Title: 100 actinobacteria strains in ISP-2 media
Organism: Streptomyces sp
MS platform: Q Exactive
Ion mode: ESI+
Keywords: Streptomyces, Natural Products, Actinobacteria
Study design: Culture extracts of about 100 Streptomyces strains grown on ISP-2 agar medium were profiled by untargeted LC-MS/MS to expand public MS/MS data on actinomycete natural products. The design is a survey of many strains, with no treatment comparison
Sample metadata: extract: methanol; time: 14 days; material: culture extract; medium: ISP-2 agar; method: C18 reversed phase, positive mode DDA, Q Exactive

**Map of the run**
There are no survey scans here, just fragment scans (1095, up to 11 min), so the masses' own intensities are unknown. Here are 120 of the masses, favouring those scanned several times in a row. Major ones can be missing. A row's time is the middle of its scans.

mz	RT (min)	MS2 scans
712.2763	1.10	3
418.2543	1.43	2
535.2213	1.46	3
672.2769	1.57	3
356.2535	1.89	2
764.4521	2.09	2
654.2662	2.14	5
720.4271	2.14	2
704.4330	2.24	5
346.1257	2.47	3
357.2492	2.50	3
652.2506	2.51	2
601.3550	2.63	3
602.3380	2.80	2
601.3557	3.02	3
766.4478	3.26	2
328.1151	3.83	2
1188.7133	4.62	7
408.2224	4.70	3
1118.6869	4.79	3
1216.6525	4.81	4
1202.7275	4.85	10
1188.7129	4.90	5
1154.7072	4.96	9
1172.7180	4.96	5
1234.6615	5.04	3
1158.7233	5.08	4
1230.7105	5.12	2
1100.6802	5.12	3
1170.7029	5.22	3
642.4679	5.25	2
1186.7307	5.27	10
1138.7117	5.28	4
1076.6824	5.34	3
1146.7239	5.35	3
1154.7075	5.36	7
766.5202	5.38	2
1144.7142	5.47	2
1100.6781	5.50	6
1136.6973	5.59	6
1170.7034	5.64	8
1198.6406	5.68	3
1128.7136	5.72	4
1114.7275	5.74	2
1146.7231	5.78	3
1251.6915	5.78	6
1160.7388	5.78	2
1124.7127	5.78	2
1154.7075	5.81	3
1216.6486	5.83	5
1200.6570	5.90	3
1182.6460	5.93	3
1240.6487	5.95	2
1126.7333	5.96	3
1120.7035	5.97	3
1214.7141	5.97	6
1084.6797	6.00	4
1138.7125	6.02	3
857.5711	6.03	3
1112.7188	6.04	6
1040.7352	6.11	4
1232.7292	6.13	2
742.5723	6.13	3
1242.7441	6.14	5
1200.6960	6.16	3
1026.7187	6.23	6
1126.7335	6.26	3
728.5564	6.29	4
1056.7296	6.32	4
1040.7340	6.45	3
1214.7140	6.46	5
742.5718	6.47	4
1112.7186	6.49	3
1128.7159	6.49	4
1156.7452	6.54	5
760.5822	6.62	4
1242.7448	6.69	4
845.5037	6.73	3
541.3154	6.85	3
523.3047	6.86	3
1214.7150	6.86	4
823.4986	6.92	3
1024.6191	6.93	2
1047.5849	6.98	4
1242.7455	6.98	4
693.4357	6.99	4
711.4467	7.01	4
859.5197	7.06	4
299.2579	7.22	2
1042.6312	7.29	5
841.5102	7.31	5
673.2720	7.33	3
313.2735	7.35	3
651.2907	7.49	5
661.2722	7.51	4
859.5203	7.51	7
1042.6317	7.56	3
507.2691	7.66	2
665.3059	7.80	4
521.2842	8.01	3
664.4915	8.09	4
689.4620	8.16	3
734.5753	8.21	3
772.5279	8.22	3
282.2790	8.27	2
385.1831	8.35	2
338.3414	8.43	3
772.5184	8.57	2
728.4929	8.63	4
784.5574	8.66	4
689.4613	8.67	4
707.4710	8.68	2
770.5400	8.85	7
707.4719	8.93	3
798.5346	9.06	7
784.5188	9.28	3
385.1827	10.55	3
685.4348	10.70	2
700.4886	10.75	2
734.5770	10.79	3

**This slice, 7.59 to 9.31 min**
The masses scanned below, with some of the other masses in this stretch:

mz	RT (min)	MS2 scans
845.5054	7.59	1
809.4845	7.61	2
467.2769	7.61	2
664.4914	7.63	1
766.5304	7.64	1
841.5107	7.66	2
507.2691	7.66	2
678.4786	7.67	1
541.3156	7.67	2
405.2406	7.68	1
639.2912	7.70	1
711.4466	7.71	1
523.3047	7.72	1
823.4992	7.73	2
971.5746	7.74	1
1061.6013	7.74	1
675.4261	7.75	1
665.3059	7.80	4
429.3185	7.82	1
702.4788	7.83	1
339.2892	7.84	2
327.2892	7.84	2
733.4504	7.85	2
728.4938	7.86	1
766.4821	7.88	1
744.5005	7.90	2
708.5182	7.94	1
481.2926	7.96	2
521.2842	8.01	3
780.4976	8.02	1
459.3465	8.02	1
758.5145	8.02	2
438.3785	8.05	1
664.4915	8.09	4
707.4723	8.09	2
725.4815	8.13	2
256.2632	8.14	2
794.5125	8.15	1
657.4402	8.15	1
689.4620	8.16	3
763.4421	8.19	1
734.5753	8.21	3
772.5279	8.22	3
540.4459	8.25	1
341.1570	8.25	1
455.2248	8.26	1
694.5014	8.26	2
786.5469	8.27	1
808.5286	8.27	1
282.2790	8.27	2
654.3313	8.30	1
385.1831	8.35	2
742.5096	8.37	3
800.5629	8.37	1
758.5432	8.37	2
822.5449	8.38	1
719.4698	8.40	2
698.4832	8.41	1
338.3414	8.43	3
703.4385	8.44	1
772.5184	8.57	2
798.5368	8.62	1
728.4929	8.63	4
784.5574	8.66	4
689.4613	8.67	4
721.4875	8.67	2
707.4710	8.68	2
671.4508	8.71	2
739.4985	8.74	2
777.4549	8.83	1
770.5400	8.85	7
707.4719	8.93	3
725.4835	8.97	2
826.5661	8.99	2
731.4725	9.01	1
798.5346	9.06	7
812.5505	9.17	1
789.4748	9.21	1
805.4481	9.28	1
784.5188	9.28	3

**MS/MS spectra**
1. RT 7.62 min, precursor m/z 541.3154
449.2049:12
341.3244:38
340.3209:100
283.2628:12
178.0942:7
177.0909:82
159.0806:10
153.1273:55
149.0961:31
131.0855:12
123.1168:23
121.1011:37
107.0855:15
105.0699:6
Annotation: Tentative composition C32H45O7+. Confidence 0.56.
Fragment ions:
105.0699 C8H9+
107.0855 C8H11+
121.1011 C9H13+
123.1168 C9H15+
131.0855 C10H11+
149.0961 C10H13O+
153.1273 C10H17O+
159.0806 C11H11O+
177.0909 C11H13O2+
283.2628 C18H35O2+

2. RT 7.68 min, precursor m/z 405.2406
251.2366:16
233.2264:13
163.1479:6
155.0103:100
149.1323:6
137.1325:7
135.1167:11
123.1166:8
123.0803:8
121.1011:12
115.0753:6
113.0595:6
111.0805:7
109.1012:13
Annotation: Tentative composition C20H38O6P+. Confidence 0.58.
Fragment ions:
109.1012 C8H13+
111.0805 C7H11O+
113.0595 C6H9O2+
115.0753 C6H11O2+
121.1011 C9H13+
123.0803 C8H11O+
123.1166 C9H15+
135.1167 C10H15+
137.1325 C10H17+
149.1323 C11H17+
155.0103 C3H8O5P+
163.1479 C12H19+
233.2264 C17H29+ (loss of C3H9O6P)
251.2366 C17H31O+ (loss of C3H7O5P)
Possible structures for C20H37O6P [M+H]+ (probability):
CCCCCCC1CC1CCCCCCCC(=O)OCC1COP(=O)(O)O1: 37%
not listed: 63%

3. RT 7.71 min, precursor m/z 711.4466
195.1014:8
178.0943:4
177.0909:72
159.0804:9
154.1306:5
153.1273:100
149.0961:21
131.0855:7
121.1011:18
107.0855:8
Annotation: [M+H-H2O]+ of C42H64O10; a weak lead is CCC(C=CC(=O)C(C)C(O)C(C)C1OC(=O)C=CC=CC(C)C(C(C)C(O)C(C)C(=O)C=CC(CC)C(C)O)OC(=O)C=CC=CC1C)C(C)O or something close to it. Confidence 0.52.
Fragment ions:
107.0855 C8H11+
121.1011 C9H13+
131.0855 C10H11+
149.0961 C10H13O+
153.1273 C10H17O+
159.0804 C11H11O+
177.0909 C11H13O2+
195.1014 C11H15O3+
Possible structures for C42H64O10 [M+H-H2O]+ (probability):
CCC(C=CC(=O)C(C)C(O)C(C)C1OC(=O)C=CC=CC(C)C(C(C)C(O)C(C)C(=O)C=CC(CC)C(C)O)OC(=O)C=CC=CC1C)C(C)O: 13%
not listed: 87%

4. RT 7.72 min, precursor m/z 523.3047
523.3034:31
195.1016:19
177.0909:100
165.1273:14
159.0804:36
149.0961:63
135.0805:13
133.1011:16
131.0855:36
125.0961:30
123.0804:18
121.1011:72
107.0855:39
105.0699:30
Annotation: Tentative composition C32H43O6+. Confidence 0.65.
Fragment ions:
105.0699 C8H9+
107.0855 C8H11+
121.1011 C9H13+
123.0804 C8H11O+
125.0961 C8H13O+
131.0855 C10H11+
133.1011 C10H13+
135.0805 C9H11O+
149.0961 C10H13O+
159.0804 C11H11O+
165.1273 C11H17O+
177.0909 C11H13O2+
195.1016 C11H15O3+
523.3034 precursor

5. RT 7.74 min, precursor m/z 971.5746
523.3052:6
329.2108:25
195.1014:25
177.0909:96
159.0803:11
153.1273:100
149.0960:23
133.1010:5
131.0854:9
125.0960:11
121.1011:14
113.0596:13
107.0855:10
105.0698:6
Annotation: [M+H-2H2O]+ of C54H86O17; a weak lead is CCC1C(C)OC(C(C)C(O)C(C)C2OC(=O)C=CC=CC(C)C(C(C)C(O)C(C)C3(O)CC(OC4CC(O)C(O)C(C)O4)C(CC)C(C)O3)OC(=O)C=CC=CC2C)=CC1OC1CC(O)C(O)C(C)O1 or something close to it. Confidence 0.50.
Fragment ions:
105.0698 C8H9+
107.0855 C8H11+
113.0596 C6H9O2+
121.1011 C9H13+
125.0960 C8H13O+
131.0854 C10H11+
133.1010 C10H13+
149.0960 C10H13O+
153.1273 C10H17O+
159.0803 C11H11O+
177.0909 C11H13O2+
195.1014 C11H15O3+
329.2108 C21H29O3+

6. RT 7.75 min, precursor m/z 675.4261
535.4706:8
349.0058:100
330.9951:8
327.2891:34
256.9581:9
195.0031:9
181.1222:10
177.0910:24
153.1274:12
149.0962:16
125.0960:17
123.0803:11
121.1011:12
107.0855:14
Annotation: Tentative composition C42H59O7+. This ion alone may not settle the call. Confidence 0.88.
Fragment ions:
107.0855 C8H11+
121.1011 C9H13+
123.0803 C8H11O+
125.0960 C8H13O+
149.0962 C10H13O+
153.1274 C10H17O+
177.0910 C11H13O2+
181.1222 C11H17O2+
327.2891 C20H39O3+

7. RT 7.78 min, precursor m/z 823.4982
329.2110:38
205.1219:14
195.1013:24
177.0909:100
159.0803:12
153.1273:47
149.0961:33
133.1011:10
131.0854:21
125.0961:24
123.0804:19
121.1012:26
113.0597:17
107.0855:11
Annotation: Small ions: 153.1273 C10H17O+, 149.0961 C10H13O+, 133.1011 C10H13+, 131.0854 C10H11+, 125.0961 C8H13O+, 123.0804 C8H11O+, 121.1012 C9H13+, 113.0597 C6H9O2+, 107.0855 C8H11+. No formula scored well. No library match.

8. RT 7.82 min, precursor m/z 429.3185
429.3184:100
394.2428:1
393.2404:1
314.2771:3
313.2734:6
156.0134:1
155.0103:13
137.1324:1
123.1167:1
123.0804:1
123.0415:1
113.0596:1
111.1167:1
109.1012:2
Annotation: The ion is C22H46NaO6+. This ion alone may not settle the call.

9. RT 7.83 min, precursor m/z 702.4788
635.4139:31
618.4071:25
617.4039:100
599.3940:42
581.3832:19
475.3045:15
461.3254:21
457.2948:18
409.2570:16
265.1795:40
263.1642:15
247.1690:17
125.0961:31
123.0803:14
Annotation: [M+NH4]+ of C37H64O11; a weak lead is CCC1(C2OC(C3OC(O)(CO)C(C)CC3C)CC2C)CCC(C2(C)CCC3(CC(OC)C(C)C(C(C)C(OC)C(C)C(=O)O)O3)O2)O1 or something close to it. Confidence 0.51.
Fragment ions:
123.0803 C8H11O+
125.0961 C8H13O+
247.1690 C16H23O2+
263.1642 C16H23O3+
265.1795 C16H25O3+
409.2570 C23H37O6+
599.3940 C36H55O7+
617.4039 C36H57O8+
635.4139 C36H59O9+

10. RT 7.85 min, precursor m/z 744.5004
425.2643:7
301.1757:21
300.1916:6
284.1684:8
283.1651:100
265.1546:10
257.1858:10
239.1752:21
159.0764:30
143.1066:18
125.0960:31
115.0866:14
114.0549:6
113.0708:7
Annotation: Small ions: 159.0764 C6H11N2O3+, 143.1066 C8H15O2+, 125.0960 C8H13O+, 115.0866 C5H11N2O+, 114.0549 C5H8NO2+, 113.0708 C5H9N2O+. No formula scored well. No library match.

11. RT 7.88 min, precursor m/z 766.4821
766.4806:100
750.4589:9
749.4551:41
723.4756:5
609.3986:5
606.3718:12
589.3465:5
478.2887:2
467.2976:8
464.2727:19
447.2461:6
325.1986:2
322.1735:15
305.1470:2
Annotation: Neutral losses: NH3 to 749.4551, HNCO to 723.4756. No formula scored well. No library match.

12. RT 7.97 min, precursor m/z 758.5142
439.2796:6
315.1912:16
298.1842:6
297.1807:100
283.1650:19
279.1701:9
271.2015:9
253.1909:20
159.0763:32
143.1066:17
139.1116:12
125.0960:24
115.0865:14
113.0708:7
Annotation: Small ions: 159.0763 C6H11N2O3+, 143.1066 C8H15O2+, 139.1116 C9H15O+, 125.0960 C8H13O+, 115.0865 C5H11N2O+, 113.0708 C5H9N2O+. No formula scored well. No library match.

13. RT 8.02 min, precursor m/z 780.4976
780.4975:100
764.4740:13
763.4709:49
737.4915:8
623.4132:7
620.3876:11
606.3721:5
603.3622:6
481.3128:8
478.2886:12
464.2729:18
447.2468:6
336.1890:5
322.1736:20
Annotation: Neutral losses: NH3 to 763.4709, HNCO to 737.4915. No formula scored well. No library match.

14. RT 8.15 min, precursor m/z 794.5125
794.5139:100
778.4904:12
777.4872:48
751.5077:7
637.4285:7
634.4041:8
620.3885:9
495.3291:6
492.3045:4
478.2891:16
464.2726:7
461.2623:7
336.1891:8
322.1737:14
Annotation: Neutral losses: NH3 to 777.4872, HNCO to 751.5077. No formula scored well. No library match.

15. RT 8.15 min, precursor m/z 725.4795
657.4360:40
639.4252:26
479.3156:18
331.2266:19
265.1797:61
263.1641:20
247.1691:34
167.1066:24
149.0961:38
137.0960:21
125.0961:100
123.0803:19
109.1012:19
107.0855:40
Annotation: [M+H]+ of C40H68O11; a weak lead is Nigericin, COC1CC(CC2CCC(C)C(C(C)C(=O)O)O2)OC2(OC(C)(C3CCC(C)(C4OC(C5OC(O)(CO)C(C)CC5C)CC4C)O3)CC2C)C1C or something close to it. Confidence 0.69.
Fragment ions:
107.0855 C8H11+
109.1012 C8H13+
123.0803 C8H11O+
125.0961 C8H13O+
137.0960 C9H13O+
149.0961 C10H13O+
167.1066 C10H15O2+
247.1691 C16H23O2+
263.1641 C16H23O3+
265.1797 C16H25O3+
331.2266 C21H31O3+
639.4252 C39H59O7+
657.4360 C39H61O8+
Possible structures for C40H68O11 [M+H]+ (probability):
Nigericin, COC1CC(CC2CCC(C)C(C(C)C(=O)O)O2)OC2(OC(C)(C3CCC(C)(C4OC(C5OC(O)(CO)C(C)CC5C)CC4C)O3)CC2C)C1C: 19%
Abierixin, COC1CC(CC(O)CCC(C)C=C(C)C(=O)O)OC2(OC(C)(C3CCC(C)(C4OC(C5OC(O)(CO)C(C)CC5C)CC4C)O3)CC2C)C1C: 13%
CC1CC(C)C(O)(CO)OC1C1CC(C)C(C2(C)CCC(C3(C)CC(C)C4(OC(CC5CCC(C)C(C(C)C(=O)O)O5)CC(CO)C4C)O3)O2)O1: 4%
not listed: 64%

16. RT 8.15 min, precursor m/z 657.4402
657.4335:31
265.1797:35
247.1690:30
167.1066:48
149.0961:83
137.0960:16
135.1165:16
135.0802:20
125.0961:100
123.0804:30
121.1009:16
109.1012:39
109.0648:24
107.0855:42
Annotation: Formula candidates: C32H65O13+ 0.51. If right, neutral C32H64O13, [M+H]+. Under C32H65O13+: fragments: 265.1797 C16H25O3+, 247.1690 C16H23O2+, 167.1066 C10H15O2+, 149.0961 C10H13O+, 137.0960 C9H13O+, 135.1165 C10H15+, 135.0802 C9H11O+, 125.0961 C8H13O+, 123.0804 C8H11O+, 121.1009 C9H13+, 109.1012 C8H13+, 109.0648 C7H9O+, 107.0855 C8H11+. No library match.

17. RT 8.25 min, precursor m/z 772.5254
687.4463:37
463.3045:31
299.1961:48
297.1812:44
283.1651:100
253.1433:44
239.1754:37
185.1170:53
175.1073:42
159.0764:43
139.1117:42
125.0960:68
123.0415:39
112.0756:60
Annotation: Small ions: 159.0764 C6H11N2O3+, 139.1117 C9H15O+, 125.0960 C8H13O+, 112.0756 C6H10NO+. No formula scored well. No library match.

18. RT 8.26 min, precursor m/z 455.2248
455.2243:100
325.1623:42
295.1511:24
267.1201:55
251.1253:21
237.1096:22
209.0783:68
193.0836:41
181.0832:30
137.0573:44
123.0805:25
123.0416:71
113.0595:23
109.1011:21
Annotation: C21H36NaO9+; most likely C21H36O9 as [M+Na]+. No structure assigned. Confidence 0.90.
Fragment ions:
109.1011 C8H13+
113.0595 C6H9O2+
123.0416 C5H8NaO2+
123.0805 C8H11O+
137.0573 C6H10NaO2+
181.0832 C8H14NaO3+
193.0836 C9H14NaO3+
209.0783 C9H14NaO4+
237.1096 C11H18NaO4+
251.1253 C12H20NaO4+
267.1201 C12H20NaO5+ (loss of C9H16O4)
295.1511 C14H24NaO5+ (loss of C7H12O4)
325.1623 C15H26NaO6+ (loss of C6H10O3)
455.2243 precursor

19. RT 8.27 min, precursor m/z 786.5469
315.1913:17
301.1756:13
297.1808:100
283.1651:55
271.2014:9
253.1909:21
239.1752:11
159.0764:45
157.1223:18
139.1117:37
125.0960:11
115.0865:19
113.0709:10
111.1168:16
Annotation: [M+H]+ of C41H75N3O11; a weak lead is CCC(C)CCC(O)CC(=O)OC(CCC(C)C)CC(=O)NC(CCCNC(N)=O)C(=O)OC(CCC(C)CC)CC(=O)OC(CCC(C)CC)CC(=O)O or something close to it. Confidence 0.51. Class: Carboxylic acids and derivatives.
Fragment ions:
111.1168 C8H15+
113.0709 C5H9N2O+
115.0865 C5H11N2O+
125.0960 C8H13O+
139.1117 C9H15O+
157.1223 C9H17O2+
159.0764 C6H11N2O3+
239.1752 C13H23N2O2+
253.1909 C14H25N2O2+
271.2014 C14H27N2O3+
283.1651 C14H23N2O4+
297.1808 C15H25N2O4+
301.1756 C14H25N2O5+
315.1913 C15H27N2O5+

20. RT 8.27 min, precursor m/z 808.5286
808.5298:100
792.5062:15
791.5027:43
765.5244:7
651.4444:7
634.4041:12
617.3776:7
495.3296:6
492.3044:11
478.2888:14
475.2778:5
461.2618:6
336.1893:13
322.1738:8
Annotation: Comes out with scan 19, and together they fit one molecule, C41H75N3O11, as [M+H]+ there and [M+Na]+ here. [M+Na]+ of C41H75N3O11; a weak lead is CCC(C)CCC(O)CC(=O)OC(CCC(C)C)CC(=O)NC(CCCNC(N)=O)C(=O)OC(CCC(C)CC)CC(=O)OC(CCC(C)CC)CC(=O)O or something close to it. This ion alone may not settle the call. Confidence 0.50.
Fragment ions:
322.1738 C14H25N3NaO4+
336.1893 C15H27N3NaO4+
461.2618 C23H38N2NaO6+
475.2778 C24H40N2NaO6+
478.2888 C23H41N3NaO6+
617.3776 C32H54N2NaO8+ (loss of C9H21NO3)
634.4041 C32H57N3NaO8+ (loss of C9H18O3)
765.5244 C40H74N2NaO10+ (loss of HNCO)
791.5027 C41H72N2NaO11+ (loss of NH3)
808.5298 precursor

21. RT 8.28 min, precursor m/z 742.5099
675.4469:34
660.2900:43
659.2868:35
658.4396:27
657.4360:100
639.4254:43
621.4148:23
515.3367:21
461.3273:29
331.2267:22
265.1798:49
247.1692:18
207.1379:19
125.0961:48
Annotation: Tentatively Nigericin, COC1CC(CC2CCC(C)C(C(C)C(=O)O)O2)OC2(OC(C)(C3CCC(C)(C4OC(C5OC(O)(CO)C(C)CC5C)CC4C)O3)CC2C)C1C (C40H68O11, [M+NH4]+). Confidence 0.52.
Fragment ions:
125.0961 C8H13O+
207.1379 C13H19O2+
247.1692 C16H23O2+
265.1798 C16H25O3+
331.2267 C21H31O3+
461.3273 C28H45O5+
639.4254 C39H59O7+
657.4360 C39H61O8+
675.4469 C39H63O9+
Possible structures for C40H68O11 [M+NH4]+ (probability):
Nigericin, COC1CC(CC2CCC(C)C(C(C)C(=O)O)O2)OC2(OC(C)(C3CCC(C)(C4OC(C5OC(O)(CO)C(C)CC5C)CC4C)O3)CC2C)C1C: 52%
Abierixin, COC1CC(CC(O)CCC(C)C=C(C)C(=O)O)OC2(OC(C)(C3CCC(C)(C4OC(C5OC(O)(CO)C(C)CC5C)CC4C)O3)CC2C)C1C: 14%
not listed: 34%

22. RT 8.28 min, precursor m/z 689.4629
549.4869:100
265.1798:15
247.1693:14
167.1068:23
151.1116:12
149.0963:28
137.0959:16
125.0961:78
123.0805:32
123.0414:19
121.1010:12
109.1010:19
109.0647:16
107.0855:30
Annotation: Comes out with scan 15, and the two masses fit one molecule, C40H68O11, as [M+H]+ there and [M+H-2H2O]+ here. That would make the ion C40H65O9+.
Fragment ions:
107.0855 C8H11+
109.0647 C7H9O+
109.1010 C8H13+
121.1010 C9H13+
123.0805 C8H11O+
125.0961 C8H13O+
137.0959 C9H13O+
149.0963 C10H13O+
151.1116 C10H15O+
167.1068 C10H15O2+
247.1693 C16H23O2+
265.1798 C16H25O3+

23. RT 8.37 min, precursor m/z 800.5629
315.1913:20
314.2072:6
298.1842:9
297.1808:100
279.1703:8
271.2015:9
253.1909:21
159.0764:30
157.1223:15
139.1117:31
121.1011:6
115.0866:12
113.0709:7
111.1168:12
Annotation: C42H78N3O11+; most likely C42H77N3O11 as [M+H]+. No structure assigned. Confidence 0.89.
Fragment ions:
111.1168 C8H15+
113.0709 C5H9N2O+
115.0866 C5H11N2O+
121.1011 C9H13+
139.1117 C9H15O+
157.1223 C9H17O2+
159.0764 C6H11N2O3+
253.1909 C14H25N2O2+
271.2015 C14H27N2O3+
279.1703 C15H23N2O3+
297.1808 C15H25N2O4+
314.2072 C15H28N3O4+
315.1913 C15H27N2O5+
Possible structures for C42H77N3O11 [M+H]+ (probability):
CCC(C)CCC(O)CC(=O)OC(CCC(C)CC)CC(=O)NC(CCCNC(N)=O)C(=O)OC(CCC(C)CC)CC(=O)OC(CCC(C)CC)CC(=O)O: 43%
CCCCCCC(O)CC(=O)OC(CCCCCC)CC(=O)NC(CCCNC(N)=O)C(=O)OC(CCCCCC)CC(=O)OC(CCCCCC)CC(=O)O: 3%
not listed: 54%

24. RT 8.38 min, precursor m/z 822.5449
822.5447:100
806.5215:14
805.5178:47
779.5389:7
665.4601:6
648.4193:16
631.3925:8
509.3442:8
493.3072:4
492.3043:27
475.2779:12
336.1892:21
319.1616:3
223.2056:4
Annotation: Appears at about the same time as scan 23, and the two masses fit one molecule, C42H77N3O11, as [M+H]+ there and [M+Na]+ here. [M+Na]+ of C42H77N3O11; a weak lead is CCC(C)CCC(O)CC(=O)OC(CCC(C)CC)CC(=O)NC(CCCNC(N)=O)C(=O)OC(CCC(C)CC)CC(=O)OC(CCC(C)CC)CC(=O)O or something close to it. This ion alone may not settle the call. Confidence 0.51.
Fragment ions:
223.2056 C15H27O+
319.1616 C15H24N2NaO4+
336.1892 C15H27N3NaO4+
475.2779 C24H40N2NaO6+
492.3043 C24H43N3NaO6+
631.3925 C33H56N2NaO8+ (loss of C9H21NO3)
648.4193 C33H59N3NaO8+ (loss of C9H18O3)
779.5389 C41H76N2NaO10+ (loss of HNCO)
805.5178 C42H74N2NaO11+ (loss of NH3)
822.5447 precursor

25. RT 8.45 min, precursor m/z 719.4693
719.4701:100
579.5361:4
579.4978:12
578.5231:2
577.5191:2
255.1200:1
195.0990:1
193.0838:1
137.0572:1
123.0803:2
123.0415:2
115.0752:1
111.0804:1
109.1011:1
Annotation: C39H68NaO10+; most likely C39H68O10 as [M+Na]+. No structure assigned. This ion alone may not settle the call. Confidence 0.78.
Fragment ions:
109.1011 C8H13+
111.0804 C7H11O+
115.0752 C6H11O2+
123.0415 C5H8NaO2+
123.0803 C8H11O+
137.0572 C6H10NaO2+
193.0838 C9H14NaO3+
195.0990 C9H16NaO3+
255.1200 C11H20NaO5+
719.4701 precursor

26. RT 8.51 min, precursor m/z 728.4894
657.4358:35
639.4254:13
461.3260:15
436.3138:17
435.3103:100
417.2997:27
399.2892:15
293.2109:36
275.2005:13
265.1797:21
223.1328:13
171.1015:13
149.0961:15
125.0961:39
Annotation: Small ions: 171.1015 C9H15O3+, 149.0961 C10H13O+, 125.0961 C8H13O+. Formula candidates: C46H66NO6+ 0.16. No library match.

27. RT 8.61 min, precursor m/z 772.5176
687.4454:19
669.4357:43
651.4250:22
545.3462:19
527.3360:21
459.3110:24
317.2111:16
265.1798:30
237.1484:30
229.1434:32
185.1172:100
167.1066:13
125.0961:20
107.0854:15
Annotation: Small ions: 125.0961 C8H13O+, 107.0854 C8H11+. No formula scored well. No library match.

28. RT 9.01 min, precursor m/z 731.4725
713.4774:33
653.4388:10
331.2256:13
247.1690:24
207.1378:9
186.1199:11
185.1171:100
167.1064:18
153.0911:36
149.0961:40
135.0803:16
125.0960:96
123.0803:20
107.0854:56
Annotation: Tentative composition C40H68NaO10+. This scan alone may not settle the call. Confidence 0.70.
Fragment ions:
107.0854 C8H11+
123.0803 C8H11O+
125.0960 C8H13O+
135.0803 C9H11O+
149.0961 C10H13O+
153.0911 C9H13O2+
167.1064 C10H15O2+
185.1171 C10H17O3+
207.1378 C13H19O2+
247.1690 C16H23O2+
331.2256 C21H31O3+

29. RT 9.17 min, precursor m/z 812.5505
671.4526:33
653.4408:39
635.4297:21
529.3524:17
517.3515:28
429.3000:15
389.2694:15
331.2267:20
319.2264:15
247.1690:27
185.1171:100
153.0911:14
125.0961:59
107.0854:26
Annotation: Small ions: 153.0911 C9H13O2+, 125.0961 C8H13O+, 107.0854 C8H11+. No formula scored well. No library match.

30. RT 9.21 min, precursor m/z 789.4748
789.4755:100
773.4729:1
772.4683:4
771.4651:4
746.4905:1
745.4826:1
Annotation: The ion is C42H70NaO12+. This ion alone may not settle the call.

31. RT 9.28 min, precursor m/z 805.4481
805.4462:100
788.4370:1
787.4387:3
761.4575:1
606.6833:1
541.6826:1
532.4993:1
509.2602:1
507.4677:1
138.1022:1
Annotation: C42H70KO12+; most likely C42H70O12 as [M+K]+. No structure assigned. This ion alone may not settle the call. Confidence 0.84.
Fragment ions:
509.2602 C23H41O12+
532.4993 C39H64+•
761.4575 C41H70KO10+ (loss of CO2)
787.4387 C42H68KO11+ (loss of H2O)
805.4462 precursor

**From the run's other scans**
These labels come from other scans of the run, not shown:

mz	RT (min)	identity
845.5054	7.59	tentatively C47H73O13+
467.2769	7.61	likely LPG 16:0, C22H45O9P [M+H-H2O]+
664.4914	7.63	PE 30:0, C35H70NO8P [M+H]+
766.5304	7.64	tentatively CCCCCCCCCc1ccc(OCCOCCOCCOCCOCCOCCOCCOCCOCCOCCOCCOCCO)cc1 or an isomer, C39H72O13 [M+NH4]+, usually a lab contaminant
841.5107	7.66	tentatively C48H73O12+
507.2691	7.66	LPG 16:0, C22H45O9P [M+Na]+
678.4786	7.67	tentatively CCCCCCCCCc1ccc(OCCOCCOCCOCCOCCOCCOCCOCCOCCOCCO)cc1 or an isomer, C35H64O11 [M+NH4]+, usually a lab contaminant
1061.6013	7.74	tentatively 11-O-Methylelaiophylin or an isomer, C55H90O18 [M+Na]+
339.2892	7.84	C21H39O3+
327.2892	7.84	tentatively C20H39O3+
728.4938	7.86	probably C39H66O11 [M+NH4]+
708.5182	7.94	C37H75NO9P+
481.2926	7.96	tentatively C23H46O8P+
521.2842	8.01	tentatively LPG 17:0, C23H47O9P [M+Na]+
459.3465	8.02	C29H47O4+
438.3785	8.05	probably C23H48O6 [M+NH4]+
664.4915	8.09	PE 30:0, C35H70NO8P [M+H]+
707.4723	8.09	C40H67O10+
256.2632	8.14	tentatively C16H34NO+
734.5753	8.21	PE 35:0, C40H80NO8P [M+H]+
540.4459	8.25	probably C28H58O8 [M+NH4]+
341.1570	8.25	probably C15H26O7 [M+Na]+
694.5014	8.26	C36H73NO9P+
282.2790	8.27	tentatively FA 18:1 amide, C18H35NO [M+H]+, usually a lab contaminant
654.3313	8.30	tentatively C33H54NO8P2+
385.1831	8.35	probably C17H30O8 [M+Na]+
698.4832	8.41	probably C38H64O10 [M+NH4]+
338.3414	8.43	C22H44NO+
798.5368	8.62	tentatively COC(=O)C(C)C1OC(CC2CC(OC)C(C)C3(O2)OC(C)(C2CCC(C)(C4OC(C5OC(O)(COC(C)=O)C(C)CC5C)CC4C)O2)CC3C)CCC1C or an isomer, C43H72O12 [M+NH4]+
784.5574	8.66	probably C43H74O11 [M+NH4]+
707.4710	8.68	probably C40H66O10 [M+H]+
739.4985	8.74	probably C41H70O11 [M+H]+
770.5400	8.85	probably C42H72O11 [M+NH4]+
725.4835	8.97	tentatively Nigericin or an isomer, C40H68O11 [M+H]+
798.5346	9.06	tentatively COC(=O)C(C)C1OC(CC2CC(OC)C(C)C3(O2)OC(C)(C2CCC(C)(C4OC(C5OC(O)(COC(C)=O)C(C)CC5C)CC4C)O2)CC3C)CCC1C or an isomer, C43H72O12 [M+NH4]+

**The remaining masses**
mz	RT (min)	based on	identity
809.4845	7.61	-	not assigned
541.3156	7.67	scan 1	tentatively C32H45O7+
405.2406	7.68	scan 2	tentatively C20H38O6P+
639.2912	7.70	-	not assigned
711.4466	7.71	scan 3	tentatively CCC(C=CC(=O)C(C)C(O)C(C)C1OC(=O)C=CC=CC(C)C(C(C)C(O)C(C)C(=O)C=CC(CC)C(C)O)OC(=O)C=CC=CC1C)C(C)O or an isomer, C42H64O10 [M+H-H2O]+
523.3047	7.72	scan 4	tentatively C32H43O6+
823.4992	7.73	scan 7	not assigned
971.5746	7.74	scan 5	tentatively CCC1C(C)OC(C(C)C(O)C(C)C2OC(=O)C=CC=CC(C)C(C(C)C(O)C(C)C3(O)CC(OC4CC(O)C(O)C(C)O4)C(CC)C(C)O3)OC(=O)C=CC=CC2C)=CC1OC1CC(O)C(O)C(C)O1 or an isomer, C54H86O17 [M+H-2H2O]+
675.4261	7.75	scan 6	tentatively C42H59O7+
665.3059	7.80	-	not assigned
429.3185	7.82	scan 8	probably C22H46NaO6+
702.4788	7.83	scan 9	tentatively CCC1(C2OC(C3OC(O)(CO)C(C)CC3C)CC2C)CCC(C2(C)CCC3(CC(OC)C(C)C(C(C)C(OC)C(C)C(=O)O)O3)O2)O1 or an isomer, C37H64O11 [M+NH4]+
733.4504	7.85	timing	probably [M+Na]+ of the molecule that gives 728.4938 (C39H66O11)
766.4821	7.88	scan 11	not assigned
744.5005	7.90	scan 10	not assigned
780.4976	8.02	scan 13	not assigned
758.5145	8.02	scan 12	not assigned
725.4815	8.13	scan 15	tentatively Nigericin or an isomer, C40H68O11 [M+H]+
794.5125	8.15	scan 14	not assigned
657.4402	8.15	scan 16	not assigned
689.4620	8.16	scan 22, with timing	probably [M+H-2H2O]+ of the molecule that gives 725.4815 (tentatively Nigericin or an isomer)
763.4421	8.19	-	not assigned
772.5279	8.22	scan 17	not assigned
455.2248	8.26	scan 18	probably C21H36O9 [M+Na]+
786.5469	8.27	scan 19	tentatively CCC(C)CCC(O)CC(=O)OC(CCC(C)C)CC(=O)NC(CCCNC(N)=O)C(=O)OC(CCC(C)CC)CC(=O)OC(CCC(C)CC)CC(=O)O or an isomer, C41H75N3O11 [M+H]+
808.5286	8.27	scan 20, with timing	probably [M+Na]+ of the molecule that gives 786.5469 (C41H75N3O11)
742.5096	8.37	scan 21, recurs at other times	tentatively Nigericin, C40H68O11 [M+NH4]+ (perhaps background, or a peak's tail)
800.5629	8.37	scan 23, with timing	probably [M+H]+ of the molecule that gives 822.5449 (C42H77N3O11)
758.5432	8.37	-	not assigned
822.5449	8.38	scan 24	tentatively CCC(C)CCC(O)CC(=O)OC(CCC(C)CC)CC(=O)NC(CCCNC(N)=O)C(=O)OC(CCC(C)CC)CC(=O)OC(CCC(C)CC)CC(=O)O or an isomer, C42H77N3O11 [M+Na]+
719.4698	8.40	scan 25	probably C39H68O10 [M+Na]+
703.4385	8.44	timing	probably [M+Na]+ of the molecule that gives 698.4832 (C38H64O10)
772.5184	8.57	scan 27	not assigned
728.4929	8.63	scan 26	not assigned
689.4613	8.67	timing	probably [M+H-H2O]+ of the molecule that gives 707.4710 (C40H66O10)
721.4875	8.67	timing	probably [M+H-H2O]+ of the molecule that gives 739.4985 (C41H70O11)
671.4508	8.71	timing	probably [M+H-2H2O]+ of the molecule that gives 707.4710 (C40H66O10)
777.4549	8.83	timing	probably [M+K]+ of the molecule that gives 739.4985 (C41H70O11)
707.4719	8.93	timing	probably [M+H-H2O]+ of the molecule that gives 725.4835 (tentatively Nigericin or an isomer)
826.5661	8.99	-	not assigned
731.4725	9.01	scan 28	tentatively C40H68NaO10+
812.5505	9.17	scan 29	not assigned
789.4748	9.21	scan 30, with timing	probably [M+Na]+ of the molecule that gives 805.4481 (C42H70O12)
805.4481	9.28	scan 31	probably C42H70O12 [M+K]+
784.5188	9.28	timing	probably [M+NH4]+ of the molecule that gives 805.4481 (C42H70O12)

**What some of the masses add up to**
- At 7.86 min, 2 masses probably come from one molecule, C39H66O11: 728.4938 [M+NH4]+ and 733.4504 [M+Na]+.
- At 8.13 min, 2 masses probably come from one molecule, tentatively Nigericin or an isomer (C40H68O11): 725.4815 [M+H]+ and 689.4620 [M+H-2H2O]+.
- At 8.27 min, 2 masses probably come from one molecule, tentatively CCC(C)CCC(O)CC(=O)OC(CCC(C)C)CC(=O)NC(CCCNC(N)=O)C(=O)OC(CCC(C)CC)CC(=O)OC(CCC(C)CC)CC(=O)O or an isomer (C41H75N3O11): 786.5469 [M+H]+ and 808.5286 [M+Na]+.
- At 8.38 min, 2 masses probably come from one molecule, tentatively CCC(C)CCC(O)CC(=O)OC(CCC(C)CC)CC(=O)NC(CCCNC(N)=O)C(=O)OC(CCC(C)CC)CC(=O)OC(CCC(C)CC)CC(=O)O or an isomer (C42H77N3O11): 822.5449 [M+Na]+ and 800.5629 [M+H]+.
- At 8.41 min, 2 masses probably come from one molecule, C38H64O10: 698.4832 [M+NH4]+ and 703.4385 [M+Na]+.
- At 8.68 min, 3 masses probably come from one molecule, C40H66O10: 707.4710 [M+H]+, 689.4613 [M+H-H2O]+ and 671.4508 [M+H-2H2O]+.
- At 8.74 min, 3 masses probably come from one molecule, C41H70O11: 739.4985 [M+H]+, 777.4549 [M+K]+ and 721.4875 [M+H-H2O]+.
- At 8.97 min, 2 masses probably come from one molecule, tentatively Nigericin or an isomer (C40H68O11): 725.4835 [M+H]+ and 707.4719 [M+H-H2O]+.
- At 9.28 min, 3 masses probably come from one molecule, C42H70O12: 805.4481 [M+K]+, 789.4748 [M+Na]+ and 784.5188 [M+NH4]+.